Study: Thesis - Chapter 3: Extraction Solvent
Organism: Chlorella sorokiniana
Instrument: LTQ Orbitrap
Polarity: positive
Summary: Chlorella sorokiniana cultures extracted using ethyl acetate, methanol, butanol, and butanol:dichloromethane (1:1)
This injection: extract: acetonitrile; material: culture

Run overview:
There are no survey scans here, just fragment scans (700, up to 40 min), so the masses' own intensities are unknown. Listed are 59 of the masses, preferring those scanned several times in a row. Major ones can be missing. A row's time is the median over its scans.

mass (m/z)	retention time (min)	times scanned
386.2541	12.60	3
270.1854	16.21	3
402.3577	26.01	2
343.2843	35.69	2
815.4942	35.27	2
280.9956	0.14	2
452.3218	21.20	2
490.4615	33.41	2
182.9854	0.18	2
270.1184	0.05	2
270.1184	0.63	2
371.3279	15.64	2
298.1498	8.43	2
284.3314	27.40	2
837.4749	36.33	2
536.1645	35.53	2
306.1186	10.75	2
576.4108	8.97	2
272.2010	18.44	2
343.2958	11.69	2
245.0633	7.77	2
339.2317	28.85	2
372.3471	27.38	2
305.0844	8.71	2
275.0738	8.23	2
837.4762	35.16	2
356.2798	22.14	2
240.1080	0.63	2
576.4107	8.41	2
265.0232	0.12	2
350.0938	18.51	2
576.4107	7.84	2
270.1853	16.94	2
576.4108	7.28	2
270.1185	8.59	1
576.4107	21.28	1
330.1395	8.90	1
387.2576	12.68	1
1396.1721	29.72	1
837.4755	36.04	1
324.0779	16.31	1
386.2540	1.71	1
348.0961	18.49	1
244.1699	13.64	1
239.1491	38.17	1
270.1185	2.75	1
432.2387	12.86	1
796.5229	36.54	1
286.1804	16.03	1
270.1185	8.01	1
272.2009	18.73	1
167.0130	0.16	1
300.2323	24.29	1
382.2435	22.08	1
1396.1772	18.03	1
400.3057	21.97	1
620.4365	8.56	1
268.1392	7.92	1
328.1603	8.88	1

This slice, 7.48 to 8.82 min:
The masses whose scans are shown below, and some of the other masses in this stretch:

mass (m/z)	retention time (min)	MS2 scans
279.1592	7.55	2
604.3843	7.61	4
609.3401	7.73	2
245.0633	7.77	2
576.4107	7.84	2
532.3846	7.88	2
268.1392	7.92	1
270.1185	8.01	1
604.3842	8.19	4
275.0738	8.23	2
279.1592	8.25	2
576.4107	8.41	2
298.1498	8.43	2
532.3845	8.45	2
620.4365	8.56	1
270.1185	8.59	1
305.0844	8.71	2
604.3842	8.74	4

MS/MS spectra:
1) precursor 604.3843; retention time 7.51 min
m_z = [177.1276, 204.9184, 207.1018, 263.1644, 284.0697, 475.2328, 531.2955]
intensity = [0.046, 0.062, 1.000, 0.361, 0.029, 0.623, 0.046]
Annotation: [M+NH4]+ of C34H50O8, probably Cc1cc(CCC(=O)OCCOCCOCCOC(=O)CCc2cc(C)c(O)c(C(C)(C)C)c2)cc(C(C)(C)C)c1O. Confidence 0.81. Likely class: Benzene and substituted derivatives.
Peak formulas, by exact mass: 177.1276 C12H17O+ (piece *Cc1cc(C)c(O)c(C(C)(C)C)c1) | 207.1018 C12H15O3+ | 263.1644 C16H23O3+ (piece *CCOC(=O)CCc1cc(C)c(O)c(C(C)(C)C)c1) | 475.2328 C26H35O8+ | 531.2955 C30H43O8+ (C4H11N lost)
Structure candidates for C34H50O8 [M+NH4]+, most likely first: Cc1cc(CCC(=O)OCCOCCOCCOC(=O)CCc2cc(C)c(O)c(C(C)(C)C)c2)cc(C(C)(C)C)c1O (81%) | none of these (19%)

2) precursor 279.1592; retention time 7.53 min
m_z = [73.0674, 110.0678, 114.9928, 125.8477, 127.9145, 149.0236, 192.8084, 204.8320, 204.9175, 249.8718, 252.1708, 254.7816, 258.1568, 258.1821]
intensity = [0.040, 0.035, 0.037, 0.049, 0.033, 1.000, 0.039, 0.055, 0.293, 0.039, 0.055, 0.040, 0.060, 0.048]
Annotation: Ion formula probably C16H23O4+. Confidence 0.70. Likely class: Benzene and substituted derivatives. This scan alone may not settle the call.
Peak formulas, by exact mass: 149.0236 C8H5O3+

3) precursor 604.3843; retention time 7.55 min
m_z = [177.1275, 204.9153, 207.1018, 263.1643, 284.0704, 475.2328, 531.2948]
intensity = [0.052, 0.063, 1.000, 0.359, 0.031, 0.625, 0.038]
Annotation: [M+NH4]+ of C34H50O8, probably Cc1cc(CCC(=O)OCCOCCOCCOC(=O)CCc2cc(C)c(O)c(C(C)(C)C)c2)cc(C(C)(C)C)c1O. Confidence 0.81. Likely class: Benzene and substituted derivatives.
Peak formulas, by exact mass: 177.1275 C12H17O+ (piece *Cc1cc(C)c(O)c(C(C)(C)C)c1) | 207.1018 C12H15O3+ | 263.1643 C16H23O3+ (piece *CCOC(=O)CCc1cc(C)c(O)c(C(C)(C)C)c1) | 475.2328 C26H35O8+
Structure candidates for C34H50O8 [M+NH4]+, most likely first: Cc1cc(CCC(=O)OCCOCCOCCOC(=O)CCc2cc(C)c(O)c(C(C)(C)C)c2)cc(C(C)(C)C)c1O (81%) | none of these (19%)

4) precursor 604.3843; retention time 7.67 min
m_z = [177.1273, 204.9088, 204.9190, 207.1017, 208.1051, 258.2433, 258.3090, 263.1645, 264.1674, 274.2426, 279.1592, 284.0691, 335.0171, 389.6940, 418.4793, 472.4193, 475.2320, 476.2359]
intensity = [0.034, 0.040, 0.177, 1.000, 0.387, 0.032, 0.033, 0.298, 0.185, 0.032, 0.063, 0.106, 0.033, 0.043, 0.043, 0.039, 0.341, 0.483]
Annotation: [M+NH4]+ of C34H50O8; best candidate, uncertain: Cc1cc(CCC(=O)OCCOCCOCCOC(=O)CCc2cc(C)c(O)c(C(C)(C)C)c2)cc(C(C)(C)C)c1O. Confidence 0.68. Likely class: Benzene and substituted derivatives.
Peak formulas, by exact mass: 207.1017 C12H15O3+ | 263.1645 C16H23O3+ | 279.1592 C16H23O4+ | 475.2320 C26H35O8+
Structure candidates for C34H50O8 [M+NH4]+, most likely first: Cc1cc(CCC(=O)OCCOCCOCCOC(=O)CCc2cc(C)c(O)c(C(C)(C)C)c2)cc(C(C)(C)C)c1O (68%) | none of these (32%)

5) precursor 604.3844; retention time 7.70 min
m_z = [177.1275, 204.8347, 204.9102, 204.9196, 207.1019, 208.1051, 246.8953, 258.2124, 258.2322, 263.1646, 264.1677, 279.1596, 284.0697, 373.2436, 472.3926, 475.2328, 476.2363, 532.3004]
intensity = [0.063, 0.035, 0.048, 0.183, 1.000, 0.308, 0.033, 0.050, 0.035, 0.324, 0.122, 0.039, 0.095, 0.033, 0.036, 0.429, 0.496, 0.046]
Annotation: [M+NH4]+ of C34H50O8; best candidate, uncertain: Cc1cc(CCC(=O)OCCOCCOCCOC(=O)CCc2cc(C)c(O)c(C(C)(C)C)c2)cc(C(C)(C)C)c1O. Confidence 0.68. Likely class: Benzene and substituted derivatives.
Peak formulas, by exact mass: 177.1275 C12H17O+ | 207.1019 C12H15O3+ | 263.1646 C16H23O3+ | 475.2328 C26H35O8+
Structure candidates for C34H50O8 [M+NH4]+, most likely first: Cc1cc(CCC(=O)OCCOCCOCCOC(=O)CCc2cc(C)c(O)c(C(C)(C)C)c2)cc(C(C)(C)C)c1O (68%) | none of these (32%)

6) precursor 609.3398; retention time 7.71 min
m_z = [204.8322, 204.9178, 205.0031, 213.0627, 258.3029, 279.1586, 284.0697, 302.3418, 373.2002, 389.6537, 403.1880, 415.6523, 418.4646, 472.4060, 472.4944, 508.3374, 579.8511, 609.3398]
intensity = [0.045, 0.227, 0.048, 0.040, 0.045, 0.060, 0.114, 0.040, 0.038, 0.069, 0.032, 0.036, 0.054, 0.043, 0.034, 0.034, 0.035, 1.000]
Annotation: Ion formula C34H50NaO8+; adduct and structure open. Another ion of the same compound would help confirm this.

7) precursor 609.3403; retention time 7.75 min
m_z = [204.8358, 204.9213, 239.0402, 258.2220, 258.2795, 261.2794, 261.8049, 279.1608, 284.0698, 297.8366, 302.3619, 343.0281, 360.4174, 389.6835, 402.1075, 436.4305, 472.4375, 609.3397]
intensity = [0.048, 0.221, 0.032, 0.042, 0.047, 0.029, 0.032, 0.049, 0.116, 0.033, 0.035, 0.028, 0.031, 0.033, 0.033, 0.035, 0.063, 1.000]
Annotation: Ion formula probably C34H50NaO8+. Another ion of the same compound would help confirm this.

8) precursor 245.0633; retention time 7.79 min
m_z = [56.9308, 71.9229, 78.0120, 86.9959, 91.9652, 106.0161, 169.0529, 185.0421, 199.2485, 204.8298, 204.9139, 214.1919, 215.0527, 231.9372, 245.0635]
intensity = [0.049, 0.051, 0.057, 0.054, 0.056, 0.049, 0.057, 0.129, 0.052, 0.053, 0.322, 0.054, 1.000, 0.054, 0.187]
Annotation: Neutral losses: CH2O to 215.0527, C2H4O2 to 185.0421. No confident formula. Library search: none.

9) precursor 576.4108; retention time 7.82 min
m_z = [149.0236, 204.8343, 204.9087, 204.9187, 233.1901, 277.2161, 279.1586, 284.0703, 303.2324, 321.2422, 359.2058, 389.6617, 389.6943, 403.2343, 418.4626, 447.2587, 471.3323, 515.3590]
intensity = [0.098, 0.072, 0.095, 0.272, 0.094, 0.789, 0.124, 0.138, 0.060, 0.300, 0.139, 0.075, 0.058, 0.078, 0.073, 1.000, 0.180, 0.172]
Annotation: Tentative formulas, best first: C30H58NO9+, score 0.39. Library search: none.

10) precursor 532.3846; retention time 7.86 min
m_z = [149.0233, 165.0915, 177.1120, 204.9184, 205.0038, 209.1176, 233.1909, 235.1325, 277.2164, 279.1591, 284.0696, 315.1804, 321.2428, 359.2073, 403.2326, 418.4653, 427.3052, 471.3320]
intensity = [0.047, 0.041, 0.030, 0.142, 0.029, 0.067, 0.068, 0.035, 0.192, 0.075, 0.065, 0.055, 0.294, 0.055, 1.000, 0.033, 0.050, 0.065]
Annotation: Tentatively CC(C)(C)CC(C)(C)c1ccc(OCCOCCOCCOCCOCCOCCOCCO)cc1 or a related isomer (C28H50O8, [M+NH4]+). Confidence 0.52. Likely class: Benzene and substituted derivatives.
Peak formulas, by exact mass: 149.0233 C8H5O3+ | 165.0915 C10H13O2+ | 209.1176 C12H17O3+ | 233.1909 C16H25O+ | 277.2164 C18H29O2+ | 279.1591 C16H23O4+ | 315.1804 C16H27O6+ | 359.2073 C18H31O7+ | 403.2326 C20H35O8+ | 427.3052 C24H43O6+ | 471.3320 C26H47O7+ (C2H7NO lost)
Structure candidates for C28H50O8 [M+NH4]+, most likely first: CC(C)(C)CC(C)(C)c1ccc(OCCOCCOCCOCCOCCOCCOCCO)cc1 (34%) | CCCCCC(C)(C)c1ccc(OCCOCCOCCOCCOCCOCCOCCO)cc1 (6%) | none of these (60%)

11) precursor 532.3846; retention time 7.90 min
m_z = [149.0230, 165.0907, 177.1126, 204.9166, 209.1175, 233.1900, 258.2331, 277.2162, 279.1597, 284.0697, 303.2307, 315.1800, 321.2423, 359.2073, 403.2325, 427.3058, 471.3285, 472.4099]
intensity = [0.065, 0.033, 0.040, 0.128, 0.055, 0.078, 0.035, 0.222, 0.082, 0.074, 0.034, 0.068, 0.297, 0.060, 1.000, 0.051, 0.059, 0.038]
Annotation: Tentatively CC(C)(C)CC(C)(C)c1ccc(OCCOCCOCCOCCOCCOCCOCCO)cc1 or a related isomer (C28H50O8, [M+NH4]+). Confidence 0.52. Likely class: Benzene and substituted derivatives.
Peak formulas, by exact mass: 149.0230 C8H5O3+ | 209.1175 C12H17O3+ | 233.1900 C16H25O+ | 277.2162 C18H29O2+ | 279.1597 C16H23O4+ | 315.1800 C16H27O6+ | 359.2073 C18H31O7+ | 403.2325 C20H35O8+ | 427.3058 C24H43O6+
Structure candidates for C28H50O8 [M+NH4]+, most likely first: CC(C)(C)CC(C)(C)c1ccc(OCCOCCOCCOCCOCCOCCOCCO)cc1 (34%) | CCCCCC(C)(C)c1ccc(OCCOCCOCCOCCOCCOCCOCCO)cc1 (6%) | none of these (60%)

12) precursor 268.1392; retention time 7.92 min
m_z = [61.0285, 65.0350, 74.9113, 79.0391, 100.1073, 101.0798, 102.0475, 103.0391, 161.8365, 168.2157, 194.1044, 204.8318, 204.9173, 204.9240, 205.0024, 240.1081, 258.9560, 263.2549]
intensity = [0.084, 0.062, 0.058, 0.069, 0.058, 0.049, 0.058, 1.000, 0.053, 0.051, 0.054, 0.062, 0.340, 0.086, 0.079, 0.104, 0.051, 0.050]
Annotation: Neutral losses: C2H4 to 240.1081. Fragments with one fitting formula: 103.0391 C4H7O3+, 79.0391 C2H7O3+, 61.0285 C2H5O2+. No confident formula. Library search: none.

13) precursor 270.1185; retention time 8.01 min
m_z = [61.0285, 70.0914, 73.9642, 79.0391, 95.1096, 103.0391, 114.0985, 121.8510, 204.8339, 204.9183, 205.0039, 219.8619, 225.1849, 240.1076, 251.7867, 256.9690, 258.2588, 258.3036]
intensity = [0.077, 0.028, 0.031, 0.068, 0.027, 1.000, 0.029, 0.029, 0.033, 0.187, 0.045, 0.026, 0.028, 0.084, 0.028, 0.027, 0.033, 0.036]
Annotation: Fragments with one fitting formula: 103.0391 C4H7O3+, 79.0391 C2H7O3+, 61.0285 C2H5O2+. Tentative formulas, best first: C9H20NO8+, score 0.16. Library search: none.

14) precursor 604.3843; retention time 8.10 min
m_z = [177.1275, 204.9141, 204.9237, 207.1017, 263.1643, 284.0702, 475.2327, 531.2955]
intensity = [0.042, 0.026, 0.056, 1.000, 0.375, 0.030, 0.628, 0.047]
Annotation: [M+NH4]+ of C34H50O8, probably Cc1cc(CCC(=O)OCCOCCOCCOC(=O)CCc2cc(C)c(O)c(C(C)(C)C)c2)cc(C(C)(C)C)c1O. Confidence 0.81. Likely class: Benzene and substituted derivatives.
Peak formulas, by exact mass: 177.1275 C12H17O+ (piece *Cc1cc(C)c(O)c(C(C)(C)C)c1) | 207.1017 C12H15O3+ | 263.1643 C16H23O3+ (piece *CCOC(=O)CCc1cc(C)c(O)c(C(C)(C)C)c1) | 475.2327 C26H35O8+ | 531.2955 C30H43O8+ (C4H11N lost)
Structure candidates for C34H50O8 [M+NH4]+, most likely first: Cc1cc(CCC(=O)OCCOCCOCCOC(=O)CCc2cc(C)c(O)c(C(C)(C)C)c2)cc(C(C)(C)C)c1O (81%) | none of these (19%)

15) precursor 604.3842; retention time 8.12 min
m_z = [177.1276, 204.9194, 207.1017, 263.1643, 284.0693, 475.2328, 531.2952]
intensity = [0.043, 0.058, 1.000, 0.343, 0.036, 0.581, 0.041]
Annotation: [M+NH4]+ of C34H50O8, probably Cc1cc(CCC(=O)OCCOCCOCCOC(=O)CCc2cc(C)c(O)c(C(C)(C)C)c2)cc(C(C)(C)C)c1O. Confidence 0.81. Likely class: Benzene and substituted derivatives.
Peak formulas, by exact mass: 177.1276 C12H17O+ (piece *Cc1cc(C)c(O)c(C(C)(C)C)c1) | 207.1017 C12H15O3+ | 263.1643 C16H23O3+ (piece *CCOC(=O)CCc1cc(C)c(O)c(C(C)(C)C)c1) | 475.2328 C26H35O8+ | 531.2952 C30H43O8+ (C4H11N lost)
Structure candidates for C34H50O8 [M+NH4]+, most likely first: Cc1cc(CCC(=O)OCCOCCOCCOC(=O)CCc2cc(C)c(O)c(C(C)(C)C)c2)cc(C(C)(C)C)c1O (81%) | none of these (19%)

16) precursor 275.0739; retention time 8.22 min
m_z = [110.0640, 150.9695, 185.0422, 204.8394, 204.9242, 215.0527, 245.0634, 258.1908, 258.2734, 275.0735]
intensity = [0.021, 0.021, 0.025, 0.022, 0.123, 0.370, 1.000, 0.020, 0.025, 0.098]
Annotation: Neutral losses: CH2O to 245.0634, C2H4O2 to 215.0527. Tentative formulas, best first: C15H15O3S+, score 0.35. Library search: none.

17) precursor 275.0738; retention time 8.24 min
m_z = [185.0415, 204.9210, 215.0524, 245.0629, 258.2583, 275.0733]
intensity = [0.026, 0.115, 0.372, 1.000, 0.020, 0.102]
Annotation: Neutral losses: CH2O to 245.0629, C2H4O2 to 215.0524. Tentative formulas, best first: C15H15O3S+, score 0.37. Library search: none.

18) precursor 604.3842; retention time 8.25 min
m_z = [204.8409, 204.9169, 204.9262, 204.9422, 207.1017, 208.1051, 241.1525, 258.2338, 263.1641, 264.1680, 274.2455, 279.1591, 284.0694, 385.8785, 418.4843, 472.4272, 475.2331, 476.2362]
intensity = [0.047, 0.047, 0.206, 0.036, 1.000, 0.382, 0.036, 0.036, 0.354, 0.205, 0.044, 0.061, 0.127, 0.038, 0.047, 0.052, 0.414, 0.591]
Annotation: [M+NH4]+ of C34H50O8; best candidate, uncertain: Cc1cc(CCC(=O)OCCOCCOCCOC(=O)CCc2cc(C)c(O)c(C(C)(C)C)c2)cc(C(C)(C)C)c1O. Confidence 0.68. Likely class: Benzene and substituted derivatives.
Peak formulas, by exact mass: 207.1017 C12H15O3+ | 263.1641 C16H23O3+ | 279.1591 C16H23O4+ | 475.2331 C26H35O8+
Structure candidates for C34H50O8 [M+NH4]+, most likely first: Cc1cc(CCC(=O)OCCOCCOCCOC(=O)CCc2cc(C)c(O)c(C(C)(C)C)c2)cc(C(C)(C)C)c1O (68%) | none of these (32%)

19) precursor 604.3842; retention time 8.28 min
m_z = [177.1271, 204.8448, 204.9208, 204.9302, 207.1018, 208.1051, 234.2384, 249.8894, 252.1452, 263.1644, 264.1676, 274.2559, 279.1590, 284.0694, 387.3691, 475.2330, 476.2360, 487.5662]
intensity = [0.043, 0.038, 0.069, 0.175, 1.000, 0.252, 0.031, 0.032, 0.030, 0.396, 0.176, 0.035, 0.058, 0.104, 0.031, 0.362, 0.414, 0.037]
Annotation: [M+NH4]+ of C34H50O8; best candidate, uncertain: Cc1cc(CCC(=O)OCCOCCOCCOC(=O)CCc2cc(C)c(O)c(C(C)(C)C)c2)cc(C(C)(C)C)c1O. Confidence 0.68. Likely class: Benzene and substituted derivatives.
Peak formulas, by exact mass: 177.1271 C12H17O+ | 207.1018 C12H15O3+ | 263.1644 C16H23O3+ | 279.1590 C16H23O4+ | 475.2330 C26H35O8+
Structure candidates for C34H50O8 [M+NH4]+, most likely first: Cc1cc(CCC(=O)OCCOCCOCCOC(=O)CCc2cc(C)c(O)c(C(C)(C)C)c2)cc(C(C)(C)C)c1O (68%) | none of these (32%)

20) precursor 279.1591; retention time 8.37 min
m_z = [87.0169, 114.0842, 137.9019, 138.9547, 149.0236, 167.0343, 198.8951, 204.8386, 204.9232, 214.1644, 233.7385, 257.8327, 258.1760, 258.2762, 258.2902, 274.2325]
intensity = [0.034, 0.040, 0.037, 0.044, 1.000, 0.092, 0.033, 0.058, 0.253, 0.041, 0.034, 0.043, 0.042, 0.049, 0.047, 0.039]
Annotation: Likely formula C16H22O4 ([M+H]+, ion C16H23O4+). Confidence 0.85. Likely class: Benzene and substituted derivatives.
Peak formulas, by exact mass: 149.0236 C8H5O3+ | 167.0343 C8H7O4+
Structure candidates for C16H22O4 [M+H]+, most likely first: Dibutyl phthalate, CCCCOC(=O)c1ccccc1C(=O)OCCCC (8%) | Diisobutyl phthalate, CC(C)COC(=O)c1ccccc1C(=O)OCC(C)C (5%) | Octyl hydrogen phthalate, CCCCCCCCOC(=O)c1ccccc1C(=O)O (3%) | none of these (84%)

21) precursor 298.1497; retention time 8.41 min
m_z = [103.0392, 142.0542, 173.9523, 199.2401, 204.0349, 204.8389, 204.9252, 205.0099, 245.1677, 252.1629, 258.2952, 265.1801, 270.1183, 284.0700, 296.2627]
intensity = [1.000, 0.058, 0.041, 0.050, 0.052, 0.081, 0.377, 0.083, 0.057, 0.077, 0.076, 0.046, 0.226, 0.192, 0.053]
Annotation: Neutral losses: C2H4 to 270.1183. Fragments with one fitting formula: 103.0392 C4H7O3+. No confident formula. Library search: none.

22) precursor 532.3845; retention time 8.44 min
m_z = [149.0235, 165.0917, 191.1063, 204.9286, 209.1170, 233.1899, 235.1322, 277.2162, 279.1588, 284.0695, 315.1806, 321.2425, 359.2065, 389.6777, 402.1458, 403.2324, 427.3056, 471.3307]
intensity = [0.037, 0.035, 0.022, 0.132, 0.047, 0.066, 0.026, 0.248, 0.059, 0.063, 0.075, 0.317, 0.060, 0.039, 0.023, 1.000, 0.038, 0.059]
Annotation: Tentatively CC(C)(C)CC(C)(C)c1ccc(OCCOCCOCCOCCOCCOCCOCCO)cc1 or a related isomer (C28H50O8, [M+NH4]+). Confidence 0.52. Likely class: Benzene and substituted derivatives.
Peak formulas, by exact mass: 209.1170 C12H17O3+ | 233.1899 C16H25O+ | 277.2162 C18H29O2+ | 279.1588 C16H23O4+ | 315.1806 C16H27O6+ | 359.2065 C18H31O7+ | 403.2324 C20H35O8+ | 471.3307 C26H47O7+ (C2H7NO lost)
Structure candidates for C28H50O8 [M+NH4]+, most likely first: CC(C)(C)CC(C)(C)c1ccc(OCCOCCOCCOCCOCCOCCOCCO)cc1 (34%) | CCCCCC(C)(C)c1ccc(OCCOCCOCCOCCOCCOCCOCCO)cc1 (6%) | none of these (60%)

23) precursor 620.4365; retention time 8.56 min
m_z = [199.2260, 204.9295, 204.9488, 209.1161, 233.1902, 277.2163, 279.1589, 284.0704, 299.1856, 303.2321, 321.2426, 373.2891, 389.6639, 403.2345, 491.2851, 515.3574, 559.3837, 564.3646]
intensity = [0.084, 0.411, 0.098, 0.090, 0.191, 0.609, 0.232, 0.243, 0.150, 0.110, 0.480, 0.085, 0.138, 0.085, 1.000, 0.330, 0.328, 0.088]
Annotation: Tentative formulas, best first: C32H62NO10+, score 0.65. If right, neutral C32H58O10, [M+NH4]+. Assuming C32H62NO10+: peaks explained: 559.3837 C30H55O9+, 515.3574 C28H51O8+, 491.2851 C24H43O10+, 321.2426 C20H33O3+, 303.2321 C20H31O2+, 299.1856 C16H27O5+, 279.1589 C16H23O4+, 277.2163 C18H29O2+, 233.1902 C16H25O+. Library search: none.

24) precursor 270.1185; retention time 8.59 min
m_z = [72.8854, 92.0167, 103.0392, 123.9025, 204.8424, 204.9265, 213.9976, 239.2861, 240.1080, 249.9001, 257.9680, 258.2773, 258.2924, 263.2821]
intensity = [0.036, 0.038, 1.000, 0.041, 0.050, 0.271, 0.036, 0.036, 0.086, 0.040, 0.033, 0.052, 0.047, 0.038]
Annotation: Fragments with one fitting formula: 103.0392 C4H7O3+. Tentative formulas, best first: C9H20NO8+, score 0.10. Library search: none.

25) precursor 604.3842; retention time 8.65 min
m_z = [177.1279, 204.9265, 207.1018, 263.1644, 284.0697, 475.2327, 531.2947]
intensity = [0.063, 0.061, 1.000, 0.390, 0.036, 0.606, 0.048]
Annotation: [M+NH4]+ of C34H50O8, probably Cc1cc(CCC(=O)OCCOCCOCCOC(=O)CCc2cc(C)c(O)c(C(C)(C)C)c2)cc(C(C)(C)C)c1O. Confidence 0.81. Likely class: Benzene and substituted derivatives.
Peak formulas, by exact mass: 177.1279 C12H17O+ (piece *Cc1cc(C)c(O)c(C(C)(C)C)c1) | 207.1018 C12H15O3+ | 263.1644 C16H23O3+ (piece *CCOC(=O)CCc1cc(C)c(O)c(C(C)(C)C)c1) | 475.2327 C26H35O8+ | 531.2947 C30H43O8+ (C4H11N lost)
Structure candidates for C34H50O8 [M+NH4]+, most likely first: Cc1cc(CCC(=O)OCCOCCOCCOC(=O)CCc2cc(C)c(O)c(C(C)(C)C)c2)cc(C(C)(C)C)c1O (81%) | none of these (19%)

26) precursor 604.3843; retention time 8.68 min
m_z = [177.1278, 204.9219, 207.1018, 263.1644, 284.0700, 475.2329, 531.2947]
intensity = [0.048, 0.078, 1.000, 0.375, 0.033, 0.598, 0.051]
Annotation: [M+NH4]+ of C34H50O8, probably Cc1cc(CCC(=O)OCCOCCOCCOC(=O)CCc2cc(C)c(O)c(C(C)(C)C)c2)cc(C(C)(C)C)c1O. Confidence 0.81. Likely class: Benzene and substituted derivatives.
Peak formulas, by exact mass: 177.1278 C12H17O+ (piece *Cc1cc(C)c(O)c(C(C)(C)C)c1) | 207.1018 C12H15O3+ | 263.1644 C16H23O3+ (piece *CCOC(=O)CCc1cc(C)c(O)c(C(C)(C)C)c1) | 475.2329 C26H35O8+ | 531.2947 C30H43O8+ (C4H11N lost)
Structure candidates for C34H50O8 [M+NH4]+, most likely first: Cc1cc(CCC(=O)OCCOCCOCCOC(=O)CCc2cc(C)c(O)c(C(C)(C)C)c2)cc(C(C)(C)C)c1O (81%) | none of these (19%)

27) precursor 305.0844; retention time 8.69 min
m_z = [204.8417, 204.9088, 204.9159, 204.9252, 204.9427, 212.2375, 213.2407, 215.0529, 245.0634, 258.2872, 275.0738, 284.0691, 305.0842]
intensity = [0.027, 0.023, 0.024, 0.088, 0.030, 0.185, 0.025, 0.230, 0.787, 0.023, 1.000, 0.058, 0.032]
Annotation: Neutral losses: CH2O to 275.0738, C2H4O2 to 245.0634. Tentative formulas, best first: C16H17O4S+, score 0.43. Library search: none.

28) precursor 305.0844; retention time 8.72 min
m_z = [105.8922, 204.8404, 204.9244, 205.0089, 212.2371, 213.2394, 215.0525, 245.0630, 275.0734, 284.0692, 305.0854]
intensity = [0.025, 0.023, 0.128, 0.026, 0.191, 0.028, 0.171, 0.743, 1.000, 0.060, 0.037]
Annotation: Neutral losses: CH2O to 275.0734, C2H4O2 to 245.0630. Tentative formulas, best first: C16H17O4S+, score 0.13. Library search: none.

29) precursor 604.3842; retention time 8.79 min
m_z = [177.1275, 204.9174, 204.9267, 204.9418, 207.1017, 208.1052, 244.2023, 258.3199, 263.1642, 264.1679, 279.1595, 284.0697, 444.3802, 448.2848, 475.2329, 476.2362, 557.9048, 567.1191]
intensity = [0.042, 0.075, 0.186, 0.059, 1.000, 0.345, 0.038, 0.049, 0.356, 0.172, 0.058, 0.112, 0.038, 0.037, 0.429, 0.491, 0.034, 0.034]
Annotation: [M+NH4]+ of C34H50O8; best candidate, uncertain: Cc1cc(CCC(=O)OCCOCCOCCOC(=O)CCc2cc(C)c(O)c(C(C)(C)C)c2)cc(C(C)(C)C)c1O. Confidence 0.69. Likely class: Benzene and substituted derivatives.
Peak formulas, by exact mass: 177.1275 C12H17O+ | 207.1017 C12H15O3+ | 263.1642 C16H23O3+ | 279.1595 C16H23O4+ | 475.2329 C26H35O8+
Structure candidates for C34H50O8 [M+NH4]+, most likely first: Cc1cc(CCC(=O)OCCOCCOCCOC(=O)CCc2cc(C)c(O)c(C(C)(C)C)c2)cc(C(C)(C)C)c1O (69%) | none of these (31%)

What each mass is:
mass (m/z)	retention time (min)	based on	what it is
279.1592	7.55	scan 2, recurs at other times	tentatively C16H23O4+ (perhaps background, or a peak's tail)
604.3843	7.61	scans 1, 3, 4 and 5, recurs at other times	likely Cc1cc(CCC(=O)OCCOCCOCCOC(=O)CCc2cc(C)c(O)c(C(C)(C)C)c2)cc(C(C)(C)C)c1O, C34H50O8 [M+NH4]+, usually a lab contaminant (perhaps background, or a peak's tail)
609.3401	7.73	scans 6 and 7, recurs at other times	probably C34H50NaO8+ (perhaps background, or a peak's tail)
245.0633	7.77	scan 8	no label
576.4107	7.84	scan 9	no label
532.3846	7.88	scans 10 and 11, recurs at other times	tentatively CC(C)(C)CC(C)(C)c1ccc(OCCOCCOCCOCCOCCOCCOCCO)cc1 or an isomer, C28H50O8 [M+NH4]+, usually a lab contaminant (perhaps background, or a peak's tail)
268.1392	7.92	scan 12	no label
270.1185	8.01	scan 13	no label
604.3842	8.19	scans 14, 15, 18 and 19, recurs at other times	likely Cc1cc(CCC(=O)OCCOCCOCCOC(=O)CCc2cc(C)c(O)c(C(C)(C)C)c2)cc(C(C)(C)C)c1O, C34H50O8 [M+NH4]+, usually a lab contaminant (perhaps background, or a peak's tail)
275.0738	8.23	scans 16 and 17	no label
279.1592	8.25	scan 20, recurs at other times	probably C16H22O4 [M+H]+ (perhaps background, or a peak's tail)
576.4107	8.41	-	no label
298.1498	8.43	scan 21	no label
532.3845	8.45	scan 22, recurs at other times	tentatively CC(C)(C)CC(C)(C)c1ccc(OCCOCCOCCOCCOCCOCCOCCO)cc1 or an isomer, C28H50O8 [M+NH4]+, usually a lab contaminant (perhaps background, or a peak's tail)
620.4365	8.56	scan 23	no label
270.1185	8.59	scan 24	no label
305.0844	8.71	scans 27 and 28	no label
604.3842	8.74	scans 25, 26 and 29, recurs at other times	likely Cc1cc(CCC(=O)OCCOCCOCCOC(=O)CCc2cc(C)c(O)c(C(C)(C)C)c2)cc(C(C)(C)C)c1O, C34H50O8 [M+NH4]+, usually a lab contaminant (perhaps background, or a peak's tail)